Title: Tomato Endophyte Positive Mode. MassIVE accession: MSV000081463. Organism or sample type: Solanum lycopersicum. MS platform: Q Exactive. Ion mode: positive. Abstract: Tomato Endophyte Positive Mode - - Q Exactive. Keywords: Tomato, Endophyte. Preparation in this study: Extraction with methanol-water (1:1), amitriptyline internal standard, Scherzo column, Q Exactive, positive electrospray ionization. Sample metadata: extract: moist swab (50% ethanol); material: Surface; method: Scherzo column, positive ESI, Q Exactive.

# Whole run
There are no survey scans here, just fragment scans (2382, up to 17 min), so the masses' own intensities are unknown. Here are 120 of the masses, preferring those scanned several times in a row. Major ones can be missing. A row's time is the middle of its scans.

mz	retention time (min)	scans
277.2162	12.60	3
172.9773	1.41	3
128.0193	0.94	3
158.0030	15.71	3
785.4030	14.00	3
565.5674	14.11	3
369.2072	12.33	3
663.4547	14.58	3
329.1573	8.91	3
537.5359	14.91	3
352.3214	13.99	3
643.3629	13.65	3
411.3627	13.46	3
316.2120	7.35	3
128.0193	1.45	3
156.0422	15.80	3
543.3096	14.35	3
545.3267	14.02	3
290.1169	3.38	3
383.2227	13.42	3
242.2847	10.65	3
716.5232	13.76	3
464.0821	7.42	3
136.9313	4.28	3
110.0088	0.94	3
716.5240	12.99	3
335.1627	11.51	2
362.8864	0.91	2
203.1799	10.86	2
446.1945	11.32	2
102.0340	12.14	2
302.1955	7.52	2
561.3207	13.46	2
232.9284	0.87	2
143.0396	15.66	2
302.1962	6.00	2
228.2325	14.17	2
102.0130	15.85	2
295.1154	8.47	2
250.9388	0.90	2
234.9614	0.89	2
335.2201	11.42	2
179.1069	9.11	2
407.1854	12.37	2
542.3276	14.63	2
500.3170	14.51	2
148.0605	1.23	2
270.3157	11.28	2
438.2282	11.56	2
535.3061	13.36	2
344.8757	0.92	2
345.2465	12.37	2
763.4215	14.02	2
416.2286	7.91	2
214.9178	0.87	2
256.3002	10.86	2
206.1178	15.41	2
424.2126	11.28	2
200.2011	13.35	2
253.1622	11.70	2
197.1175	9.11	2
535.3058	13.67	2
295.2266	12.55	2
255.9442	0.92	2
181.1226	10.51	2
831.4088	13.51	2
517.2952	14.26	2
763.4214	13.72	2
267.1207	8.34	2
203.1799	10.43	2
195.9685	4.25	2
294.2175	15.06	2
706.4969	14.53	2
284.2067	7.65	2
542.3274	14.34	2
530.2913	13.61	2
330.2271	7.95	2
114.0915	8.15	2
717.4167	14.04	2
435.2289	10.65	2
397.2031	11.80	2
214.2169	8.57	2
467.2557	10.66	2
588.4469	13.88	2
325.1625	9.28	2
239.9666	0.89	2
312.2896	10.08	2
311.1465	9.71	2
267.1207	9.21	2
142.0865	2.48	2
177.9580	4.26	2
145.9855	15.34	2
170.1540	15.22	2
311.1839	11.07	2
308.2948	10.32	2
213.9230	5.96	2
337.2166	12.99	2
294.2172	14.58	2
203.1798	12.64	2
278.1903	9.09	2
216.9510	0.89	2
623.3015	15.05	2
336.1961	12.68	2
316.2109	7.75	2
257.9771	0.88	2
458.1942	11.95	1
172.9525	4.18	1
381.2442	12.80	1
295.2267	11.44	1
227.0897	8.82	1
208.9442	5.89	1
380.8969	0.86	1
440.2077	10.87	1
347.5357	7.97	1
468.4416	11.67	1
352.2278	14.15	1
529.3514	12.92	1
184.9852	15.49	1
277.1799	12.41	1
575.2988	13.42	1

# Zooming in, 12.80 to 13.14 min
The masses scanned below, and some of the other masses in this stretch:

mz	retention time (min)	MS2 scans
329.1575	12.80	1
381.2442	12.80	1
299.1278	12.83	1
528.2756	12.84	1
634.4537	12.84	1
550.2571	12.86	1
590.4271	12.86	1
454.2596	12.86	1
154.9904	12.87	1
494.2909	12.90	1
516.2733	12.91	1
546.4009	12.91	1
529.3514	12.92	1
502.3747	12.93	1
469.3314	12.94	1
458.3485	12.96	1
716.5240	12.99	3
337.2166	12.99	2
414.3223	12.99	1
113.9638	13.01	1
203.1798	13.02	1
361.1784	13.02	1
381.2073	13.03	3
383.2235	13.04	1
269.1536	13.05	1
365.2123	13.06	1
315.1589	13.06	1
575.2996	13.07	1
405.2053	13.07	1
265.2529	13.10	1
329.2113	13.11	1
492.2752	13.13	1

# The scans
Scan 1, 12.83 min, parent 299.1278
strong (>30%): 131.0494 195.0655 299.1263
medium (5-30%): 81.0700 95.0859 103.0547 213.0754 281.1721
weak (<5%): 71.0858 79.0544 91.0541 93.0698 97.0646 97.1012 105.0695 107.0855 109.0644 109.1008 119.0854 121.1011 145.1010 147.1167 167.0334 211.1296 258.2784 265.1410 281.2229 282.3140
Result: Fragments with one fitting formula: 103.0547 C8H7+, 95.0859 C7H11+, 81.0700 C6H9+.

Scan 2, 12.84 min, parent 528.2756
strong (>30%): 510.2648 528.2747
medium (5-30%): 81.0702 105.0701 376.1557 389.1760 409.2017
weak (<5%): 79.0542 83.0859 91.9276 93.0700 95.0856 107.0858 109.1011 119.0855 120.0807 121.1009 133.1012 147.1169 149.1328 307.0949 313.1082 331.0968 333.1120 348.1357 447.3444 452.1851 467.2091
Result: Neutral losses: H2O to 510.2648. Formula candidates: C33H38NO5+, score 0.87. Assuming C33H38NO5+: fragments: 510.2648 C33H36NO4+, 409.2017 C25H29O5+, 389.1760 C25H25O4+, 376.1557 C23H22NO4+, 333.1120 C21H17O4+, 133.1012 C10H13+, 109.1011 C8H13+, 105.0701 C8H9+, 95.0856 C7H11+, 81.0702 C6H9+.

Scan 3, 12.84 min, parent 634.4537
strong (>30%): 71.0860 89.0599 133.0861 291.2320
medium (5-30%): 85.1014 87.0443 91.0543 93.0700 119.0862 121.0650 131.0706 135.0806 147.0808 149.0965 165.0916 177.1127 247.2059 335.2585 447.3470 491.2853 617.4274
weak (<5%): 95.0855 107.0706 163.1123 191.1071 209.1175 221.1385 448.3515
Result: Neutral formula C33H60O10 ([M+NH4]+); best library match Nonoxynol-9, SMILES c1cc(OCCOCCOCCOCCOCCOCCOCCOCCOCCO)ccc1CCCCCCCCC. (Benzenoids / Phenol ethers).
Annotated peaks:
- 71.0860: C5H11+
- 85.1014: C6H13+
- 87.0443: C4H7O2+
- 89.0599: C4H9O2+
- 91.0543: C7H7+ benzyl/tropylium
- 93.0700: C7H9+
- 107.0706: C4H11O3+
- 119.0862: C9H11+
- 121.0650: C8H9O+
- 131.0706: C6H11O3+
- 133.0861: C6H13O3+
- 135.0806: C9H11O+
- 147.0808: C10H11O+
- 149.0965: C10H13O+
- 163.1123: C11H15O+
- 165.0916: C10H13O2+
- 177.1127: C8H17O4+
- 191.1071: C12H15O2+
- 209.1175: C12H17O3+
- 221.1385: C10H21O5+
- 247.2059: C17H27O+
- 291.2320: C19H31O2+
- 335.2585: C21H35O3+
- 491.2853: C24H43O10+
- 617.4274: C33H61O10+ (NH3 lost)

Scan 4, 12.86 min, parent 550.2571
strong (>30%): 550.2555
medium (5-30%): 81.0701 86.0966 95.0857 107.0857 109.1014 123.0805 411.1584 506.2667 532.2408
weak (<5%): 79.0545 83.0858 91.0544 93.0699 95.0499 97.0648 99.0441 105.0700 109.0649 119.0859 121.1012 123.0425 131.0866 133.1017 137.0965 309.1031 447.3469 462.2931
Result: Neutral losses: CO2 to 506.2667. Fragments with one fitting formula: 137.0965 C9H13O+, 133.1017 C10H13+, 131.0866 C10H11+, 121.1012 C9H13+, 119.0859 C9H11+, 109.1014 C8H13+, 107.0857 C8H11+, 105.0700 C8H9+, 95.0857 C7H11+, 95.0499 C6H7O+, 93.0699 C7H9+, 91.0544 C7H7+, 86.0966 C5H12N+, 83.0858 C6H11+, 81.0701 C6H9+, 79.0545 C6H7+. Possible markers: 91.0544 (benzyl or tropylium), 86.0966 (leucine or isoleucine immonium).

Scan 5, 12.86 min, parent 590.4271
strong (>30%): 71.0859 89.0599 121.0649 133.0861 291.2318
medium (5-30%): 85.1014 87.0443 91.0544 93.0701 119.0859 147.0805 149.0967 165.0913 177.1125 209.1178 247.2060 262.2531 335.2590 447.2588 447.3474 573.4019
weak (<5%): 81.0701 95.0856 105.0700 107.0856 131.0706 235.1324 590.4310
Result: The ion is C31H60NO9+. Class: Phenol ethers.
Annotated peaks:
- 71.0859: C5H11+
- 81.0701: C6H9+
- 85.1014: C6H13+
- 87.0443: C4H7O2+
- 91.0544: C7H7+
- 93.0701: C7H9+
- 95.0856: C7H11+
- 105.0700: C8H9+
- 107.0856: C8H11+
- 119.0859: C9H11+
- 121.0649: C8H9O+
- 131.0706: C6H11O3+
- 147.0805: C10H11O+
- 149.0967: C10H13O+
- 165.0913: C10H13O2+
- 209.1178: C12H17O3+
- 235.1324: C14H19O3+
- 247.2060: C17H27O+
- 262.2531: C18H32N+
- 291.2318: C19H31O2+
- 447.2588: C22H39O9+
- 447.3474: C28H47O4+
- 573.4019: C31H57O9+ (NH3 lost)
- 590.4310: C31H60NO9+ (precursor)

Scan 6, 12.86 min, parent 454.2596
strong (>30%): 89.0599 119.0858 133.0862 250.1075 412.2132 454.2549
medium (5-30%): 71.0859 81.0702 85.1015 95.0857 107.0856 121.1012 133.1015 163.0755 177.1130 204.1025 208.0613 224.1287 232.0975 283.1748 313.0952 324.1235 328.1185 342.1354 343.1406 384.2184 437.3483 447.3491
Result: Neutral losses: C3H6 to 412.2132. Fragments with one fitting formula: 133.1015 C10H13+, 121.1012 C9H13+, 119.0858 C9H11+, 107.0856 C8H11+, 95.0857 C7H11+, 89.0599 C4H9O2+, 85.1015 C6H13+, 81.0702 C6H9+, 71.0859 C5H11+. Possible markers: 89.0599 (polyethylene glycol unit).

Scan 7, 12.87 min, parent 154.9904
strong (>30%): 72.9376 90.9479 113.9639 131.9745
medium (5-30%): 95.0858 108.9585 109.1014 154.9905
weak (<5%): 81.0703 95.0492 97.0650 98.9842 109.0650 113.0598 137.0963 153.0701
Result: Reads as inorganic or metal-containing ion.

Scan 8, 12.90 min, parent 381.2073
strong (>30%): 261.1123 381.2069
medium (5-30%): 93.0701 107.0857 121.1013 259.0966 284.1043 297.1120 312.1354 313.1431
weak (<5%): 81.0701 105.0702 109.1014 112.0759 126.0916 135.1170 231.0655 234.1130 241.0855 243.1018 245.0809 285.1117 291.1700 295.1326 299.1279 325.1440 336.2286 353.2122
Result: Ion formula probably C24H29O4+.
Annotated peaks:
- 81.0701: C6H9+
- 93.0701: C7H9+
- 105.0702: C8H9+
- 107.0857: C8H11+
- 109.1014: C8H13+
- 121.1013: C9H13+
- 135.1170: C10H15+
- 231.0655: C13H11O4+
- 241.0855: C15H13O3+
- 243.1018: C15H15O3+
- 245.0809: C14H13O4+
- 259.0966: C15H15O4+
- 261.1123: C15H17O4+
- 284.1043: C17H16O4+•
- 285.1117: C17H17O4+ (C7H12 lost)
- 295.1326: C19H19O3+ (C5H10O lost)
- 297.1120: C18H17O4+ (C6H12 lost)
- 299.1279: C18H19O4+ (C6H10 lost)
- 312.1354: C19H20O4+•
- 313.1431: C19H21O4+ (C5H8 lost)
- 325.1440: C20H21O4+ (C4H8 lost)
- 353.2122: C23H29O3+ (CO lost)
- 381.2069: C24H29O4+ (precursor)

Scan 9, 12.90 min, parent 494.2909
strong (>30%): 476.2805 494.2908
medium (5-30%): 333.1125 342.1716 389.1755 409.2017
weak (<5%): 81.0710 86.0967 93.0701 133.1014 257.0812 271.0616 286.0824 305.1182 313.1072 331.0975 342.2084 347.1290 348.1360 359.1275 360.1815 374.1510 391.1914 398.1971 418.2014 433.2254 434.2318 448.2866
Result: Ion formula probably C30H40NO5+.
Annotated peaks:
- 313.1072: C18H17O5+
- 342.1716: C20H24NO4+
- 409.2017: C25H29O5+ (C5H11N lost)
- 476.2805: C30H38NO4+ (H2O lost)
- 494.2908: C30H40NO5+ (precursor)

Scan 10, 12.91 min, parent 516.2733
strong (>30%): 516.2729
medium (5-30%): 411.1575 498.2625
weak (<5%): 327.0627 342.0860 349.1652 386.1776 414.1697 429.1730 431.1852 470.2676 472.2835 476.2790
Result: Neutral losses: H2O to 498.2625, CO2 to 472.2835, CH2O2 to 470.2676.

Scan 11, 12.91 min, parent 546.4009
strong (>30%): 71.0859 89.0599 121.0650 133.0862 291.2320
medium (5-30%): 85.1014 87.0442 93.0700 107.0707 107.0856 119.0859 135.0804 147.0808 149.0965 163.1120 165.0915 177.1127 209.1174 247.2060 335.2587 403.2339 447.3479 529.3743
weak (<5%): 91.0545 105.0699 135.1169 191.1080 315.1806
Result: [M+NH4]+ of C29H52O8; a weak lead is CCCCCCCCCc1ccc(OCCOCCOCCOCCOCCOCCOCCO)cc1 or something close to it. Class: Benzene and substituted derivatives.
Chance of each structure for C29H52O8 [M+NH4]+:
- CCCCCCCCCc1ccc(OCCOCCOCCOCCOCCOCCOCCO)cc1: 22%
- CCCCCCC(C)(C)c1ccc(OCCOCCOCCOCCOCCOCCOCCO)cc1: 18%
- none of these: 60%
Annotated peaks:
- 71.0859: C5H11+
- 85.1014: C6H13+
- 87.0442: C4H7O2+
- 91.0545: C7H7+
- 93.0700: C7H9+
- 105.0699: C8H9+
- 107.0707: C4H11O3+
- 107.0856: C8H11+
- 119.0859: C9H11+
- 121.0650: C8H9O+
- 135.0804: C9H11O+
- 135.1169: C10H15+
- 147.0808: C10H11O+
- 149.0965: C10H13O+
- 163.1120: C11H15O+
- 165.0915: C10H13O2+
- 191.1080: C12H15O2+
- 209.1174: C12H17O3+
- 247.2060: C17H27O+
- 291.2320: C19H31O2+
- 315.1806: C16H27O6+
- 403.2339: C20H35O8+
- 447.3479: C28H47O4+
- 529.3743: C29H53O8+ (NH3 lost)

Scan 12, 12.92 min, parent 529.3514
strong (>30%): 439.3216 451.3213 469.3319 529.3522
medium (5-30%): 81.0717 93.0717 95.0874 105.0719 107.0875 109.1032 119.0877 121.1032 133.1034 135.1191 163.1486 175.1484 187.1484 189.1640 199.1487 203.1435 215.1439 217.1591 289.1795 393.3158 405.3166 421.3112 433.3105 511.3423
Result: C32H49O6+; most likely C32H48O6 as [M+H]+. No structure assigned. Class: Prenol lipids.
Annotated peaks:
- 163.1486: C12H19+
- 175.1484: C13H19+
- 187.1484: C14H19+
- 189.1640: C14H21+
- 199.1487: C15H19+
- 203.1435: C14H19O+
- 215.1439: C15H19O+
- 217.1591: C15H21O+
- 289.1795: C18H25O3+
- 393.3158: C28H41O+
- 405.3166: C29H41O+
- 421.3112: C29H41O2+
- 433.3105: C30H41O2+
- 439.3216: C29H43O3+ (C3H6O3 lost)
- 451.3213: C30H43O3+ (C2H6O3 lost)
- 469.3319: C30H45O4+ (C2H4O2 lost)
- 511.3423: C32H47O5+ (H2O lost)
- 529.3522: C32H49O6+ (precursor)

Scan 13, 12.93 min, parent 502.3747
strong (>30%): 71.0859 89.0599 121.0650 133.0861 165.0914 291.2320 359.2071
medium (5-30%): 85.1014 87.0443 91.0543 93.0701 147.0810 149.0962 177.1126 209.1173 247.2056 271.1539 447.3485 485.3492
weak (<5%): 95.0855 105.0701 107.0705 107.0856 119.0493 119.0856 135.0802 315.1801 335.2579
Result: C27H52NO7+; most likely C27H48O7 as [M+NH4]+. No structure assigned. Class: Benzene and substituted derivatives.
Chance of each structure for C27H48O7 [M+NH4]+:
- CCCCCCC(C)(C)c1ccc(OCCOCCOCCOCCOCCOCCO)cc1: 21%
- CCCCCCCCCc1ccc(OCCOCCOCCOCCOCCOCCO)cc1: 14%
- none of these: 65%
Annotated peaks:
- 71.0859: C5H11+
- 85.1014: C6H13+
- 87.0443: C4H7O2+
- 91.0543: C7H7+
- 93.0701: C7H9+
- 95.0855: C7H11+
- 105.0701: C8H9+
- 119.0493: C8H7O+
- 119.0856: C9H11+
- 121.0650: C8H9O+
- 135.0802: C9H11O+
- 147.0810: C10H11O+
- 149.0962: C10H13O+
- 165.0914: C10H13O2+
- 209.1173: C12H17O3+
- 247.2056: C17H27O+
- 271.1539: C14H23O5+
- 315.1801: C16H27O6+
- 359.2071: C18H31O7+
- 485.3492: C27H49O7+ (NH3 lost)

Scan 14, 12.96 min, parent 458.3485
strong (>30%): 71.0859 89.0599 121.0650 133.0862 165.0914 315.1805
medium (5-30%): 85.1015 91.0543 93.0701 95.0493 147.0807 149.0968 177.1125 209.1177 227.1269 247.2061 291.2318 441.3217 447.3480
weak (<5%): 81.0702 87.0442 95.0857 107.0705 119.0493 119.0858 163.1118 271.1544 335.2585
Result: C25H48NO6+; most likely C25H44O6 as [M+NH4]+. No structure assigned. Class: Benzene and substituted derivatives.
Chance of each structure for C25H44O6 [M+NH4]+:
- CCCCCCC(C)(C)c1ccc(OCCOCCOCCOCCOCCO)cc1: 28%
- CCCCCCCCCc1ccc(OCCOCCOCCOCCOCCO)cc1: 14%
- none of these: 58%
Annotated peaks:
- 71.0859: C5H11+
- 85.1015: C6H13+
- 87.0442: C4H7O2+
- 91.0543: C7H7+
- 93.0701: C7H9+
- 95.0493: C6H7O+
- 119.0858: C9H11+
- 121.0650: C8H9O+
- 147.0807: C10H11O+
- 149.0968: C10H13O+
- 165.0914: C10H13O2+
- 209.1177: C12H17O3+
- 227.1269: C12H19O4+
- 247.2061: C17H27O+
- 271.1544: C14H23O5+
- 315.1805: C16H27O6+
- 441.3217: C25H45O6+ (NH3 lost)

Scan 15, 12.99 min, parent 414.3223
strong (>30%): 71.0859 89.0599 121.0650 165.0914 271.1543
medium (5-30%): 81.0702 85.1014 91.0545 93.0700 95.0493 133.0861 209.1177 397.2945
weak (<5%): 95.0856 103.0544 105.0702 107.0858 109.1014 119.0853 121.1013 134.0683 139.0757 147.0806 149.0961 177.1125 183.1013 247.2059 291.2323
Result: C23H44NO5+; most likely C23H40O5 as [M+NH4]+. No structure assigned.
Annotated peaks:
- 71.0859: C5H11+
- 81.0702: C6H9+
- 85.1014: C6H13+
- 91.0545: C7H7+
- 93.0700: C7H9+
- 95.0493: C6H7O+
- 109.1014: C8H13+
- 119.0853: C9H11+
- 121.0650: C8H9O+
- 121.1013: C9H13+
- 147.0806: C10H11O+
- 165.0914: C10H13O2+
- 183.1013: C10H15O3+
- 209.1177: C12H17O3+
- 271.1543: C14H23O5+
- 397.2945: C23H41O5+ (NH3 lost)

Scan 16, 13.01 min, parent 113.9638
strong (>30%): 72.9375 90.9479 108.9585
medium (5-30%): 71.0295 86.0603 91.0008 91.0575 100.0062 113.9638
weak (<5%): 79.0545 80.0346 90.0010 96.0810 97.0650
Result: Reads as iron adduct ion (FeC2H4NO+).

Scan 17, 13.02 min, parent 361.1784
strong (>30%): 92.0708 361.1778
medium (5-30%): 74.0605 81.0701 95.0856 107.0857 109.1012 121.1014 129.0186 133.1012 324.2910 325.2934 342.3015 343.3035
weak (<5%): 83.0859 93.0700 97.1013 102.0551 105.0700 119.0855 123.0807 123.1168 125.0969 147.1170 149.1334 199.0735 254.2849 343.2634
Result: Fragments with one fitting formula: 149.1334 C11H17+, 147.1170 C11H15+, 133.1012 C10H13+, 125.0969 C8H13O+, 123.1168 C9H15+, 121.1014 C9H13+, 119.0855 C9H11+, 109.1012 C8H13+, 107.0857 C8H11+, 105.0700 C8H9+, 102.0551 C4H8NO2+, 97.1013 C7H13+, 95.0856 C7H11+, 93.0700 C7H9+, 92.0708 C3H10NO2+, 83.0859 C6H11+, 81.0701 C6H9+, 74.0605 C3H8NO+.

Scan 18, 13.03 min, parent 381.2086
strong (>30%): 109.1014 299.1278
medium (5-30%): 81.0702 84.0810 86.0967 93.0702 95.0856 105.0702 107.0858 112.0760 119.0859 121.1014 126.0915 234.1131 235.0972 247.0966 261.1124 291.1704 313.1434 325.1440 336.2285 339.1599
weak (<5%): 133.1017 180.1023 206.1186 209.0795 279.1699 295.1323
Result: Fragments with one fitting formula: 121.1014 C9H13+, 119.0859 C9H11+, 109.1014 C8H13+, 107.0858 C8H11+, 105.0702 C8H9+, 95.0856 C7H11+, 93.0702 C7H9+, 86.0967 C5H12N+, 84.0810 C5H10N+, 81.0702 C6H9+.

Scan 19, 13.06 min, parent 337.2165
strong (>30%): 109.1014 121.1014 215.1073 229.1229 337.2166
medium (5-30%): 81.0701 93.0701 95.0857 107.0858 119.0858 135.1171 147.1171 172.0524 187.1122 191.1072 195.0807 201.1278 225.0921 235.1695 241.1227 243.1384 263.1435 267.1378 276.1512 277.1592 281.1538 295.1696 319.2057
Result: The ion is C23H29O2+.
Annotated peaks:
- 81.0701: C6H9+
- 93.0701: C7H9+
- 95.0857: C7H11+
- 107.0858: C8H11+
- 109.1014: C8H13+
- 119.0858: C9H11+
- 121.1014: C9H13+
- 135.1171: C10H15+
- 147.1171: C11H15+
- 187.1122: C13H15O+
- 191.1072: C12H15O2+
- 195.0807: C14H11O+
- 201.1278: C14H17O+
- 215.1073: C14H15O2+
- 225.0921: C15H13O2+
- 229.1229: C15H17O2+
- 235.1695: C15H23O2+
- 241.1227: C16H17O2+ (C7H12 lost)
- 243.1384: C16H19O2+ (C7H10 lost)
- 263.1435: C19H19O+ (C4H10O lost)
- 267.1378: C18H19O2+ (C5H10 lost)
- 277.1592: C20H21O+ (C3H8O lost)
- 281.1538: C19H21O2+ (C4H8 lost)
- 295.1696: C20H23O2+ (C3H6 lost)
- 319.2057: C23H27O+ (H2O lost)
- 337.2166: C23H29O2+ (precursor)

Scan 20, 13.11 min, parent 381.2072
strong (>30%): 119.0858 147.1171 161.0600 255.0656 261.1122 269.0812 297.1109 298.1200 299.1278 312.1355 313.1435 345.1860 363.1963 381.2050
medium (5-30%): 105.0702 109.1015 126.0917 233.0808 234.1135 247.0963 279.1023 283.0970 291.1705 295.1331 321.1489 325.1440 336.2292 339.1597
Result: Formula only (level 4): ion C24H29O4+; adduct uncertain.
Annotated peaks:
- 105.0702: C8H9+
- 109.1015: C8H13+
- 119.0858: C9H11+
- 147.1171: C11H15+
- 161.0600: C10H9O2+
- 233.0808: C13H13O4+
- 247.0963: C14H15O4+
- 255.0656: C15H11O4+
- 261.1122: C15H17O4+
- 269.0812: C16H13O4+
- 279.1023: C18H15O3+
- 283.0970: C17H15O4+ (C7H14 lost)
- 295.1331: C19H19O3+ (C5H10O lost)
- 297.1109: C18H17O4+ (C6H12 lost)
- 298.1200: C18H18O4+•
- 299.1278: C18H19O4+ (C6H10 lost)
- 312.1355: C19H20O4+•
- 313.1435: C19H21O4+ (C5H8 lost)
- 321.1489: C21H21O3+ (C3H8O lost)
- 325.1440: C20H21O4+ (C4H8 lost)
- 339.1597: C21H23O4+ (C3H6 lost)
- 345.1860: C24H25O2+ (2 H2O lost)
- 363.1963: C24H27O3+ (H2O lost)
- 381.2050: C24H29O4+ (precursor)

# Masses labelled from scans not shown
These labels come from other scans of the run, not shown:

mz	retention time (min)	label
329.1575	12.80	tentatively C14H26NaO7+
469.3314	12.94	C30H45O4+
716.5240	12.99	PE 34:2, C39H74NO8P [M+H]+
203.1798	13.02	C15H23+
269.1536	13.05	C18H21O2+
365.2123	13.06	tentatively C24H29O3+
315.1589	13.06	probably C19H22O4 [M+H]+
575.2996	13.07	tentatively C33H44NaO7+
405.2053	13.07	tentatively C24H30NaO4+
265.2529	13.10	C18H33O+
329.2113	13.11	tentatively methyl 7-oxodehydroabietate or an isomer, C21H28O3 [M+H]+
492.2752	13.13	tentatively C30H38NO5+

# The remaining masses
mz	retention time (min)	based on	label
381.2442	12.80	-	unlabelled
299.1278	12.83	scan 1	unlabelled
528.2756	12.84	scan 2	unlabelled
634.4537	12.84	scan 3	putatively Nonoxynol-9, C33H60O10 [M+NH4]+, usually a lab contaminant
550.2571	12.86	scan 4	unlabelled
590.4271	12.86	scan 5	C31H60NO9+, in a PEG-type series, so probably a contaminant
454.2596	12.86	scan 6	unlabelled
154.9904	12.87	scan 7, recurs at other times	probably an inorganic or metal-containing ion (perhaps background, or a peak's tail)
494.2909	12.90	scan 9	tentatively C30H40NO5+
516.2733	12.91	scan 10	unlabelled
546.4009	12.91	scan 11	tentatively CCCCCCCCCc1ccc(OCCOCCOCCOCCOCCOCCOCCO)cc1 or an isomer, C29H52O8 [M+NH4]+, usually a lab contaminant
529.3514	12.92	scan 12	probably C32H48O6 [M+H]+
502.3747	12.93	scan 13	probably C27H48O7 [M+NH4]+, in a PEG-type series, so probably a contaminant
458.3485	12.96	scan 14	probably C25H44O6 [M+NH4]+, in a PEG-type series, so probably a contaminant
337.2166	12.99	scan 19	C23H29O2+
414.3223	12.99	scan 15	probably C23H40O5 [M+NH4]+, in a PEG-type series, so probably a contaminant
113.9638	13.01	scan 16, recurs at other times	probably an iron adduct ion (perhaps background, or a peak's tail)
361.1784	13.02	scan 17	unlabelled
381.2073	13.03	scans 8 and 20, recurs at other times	tentatively C24H29O4+ (perhaps background, or a peak's tail)
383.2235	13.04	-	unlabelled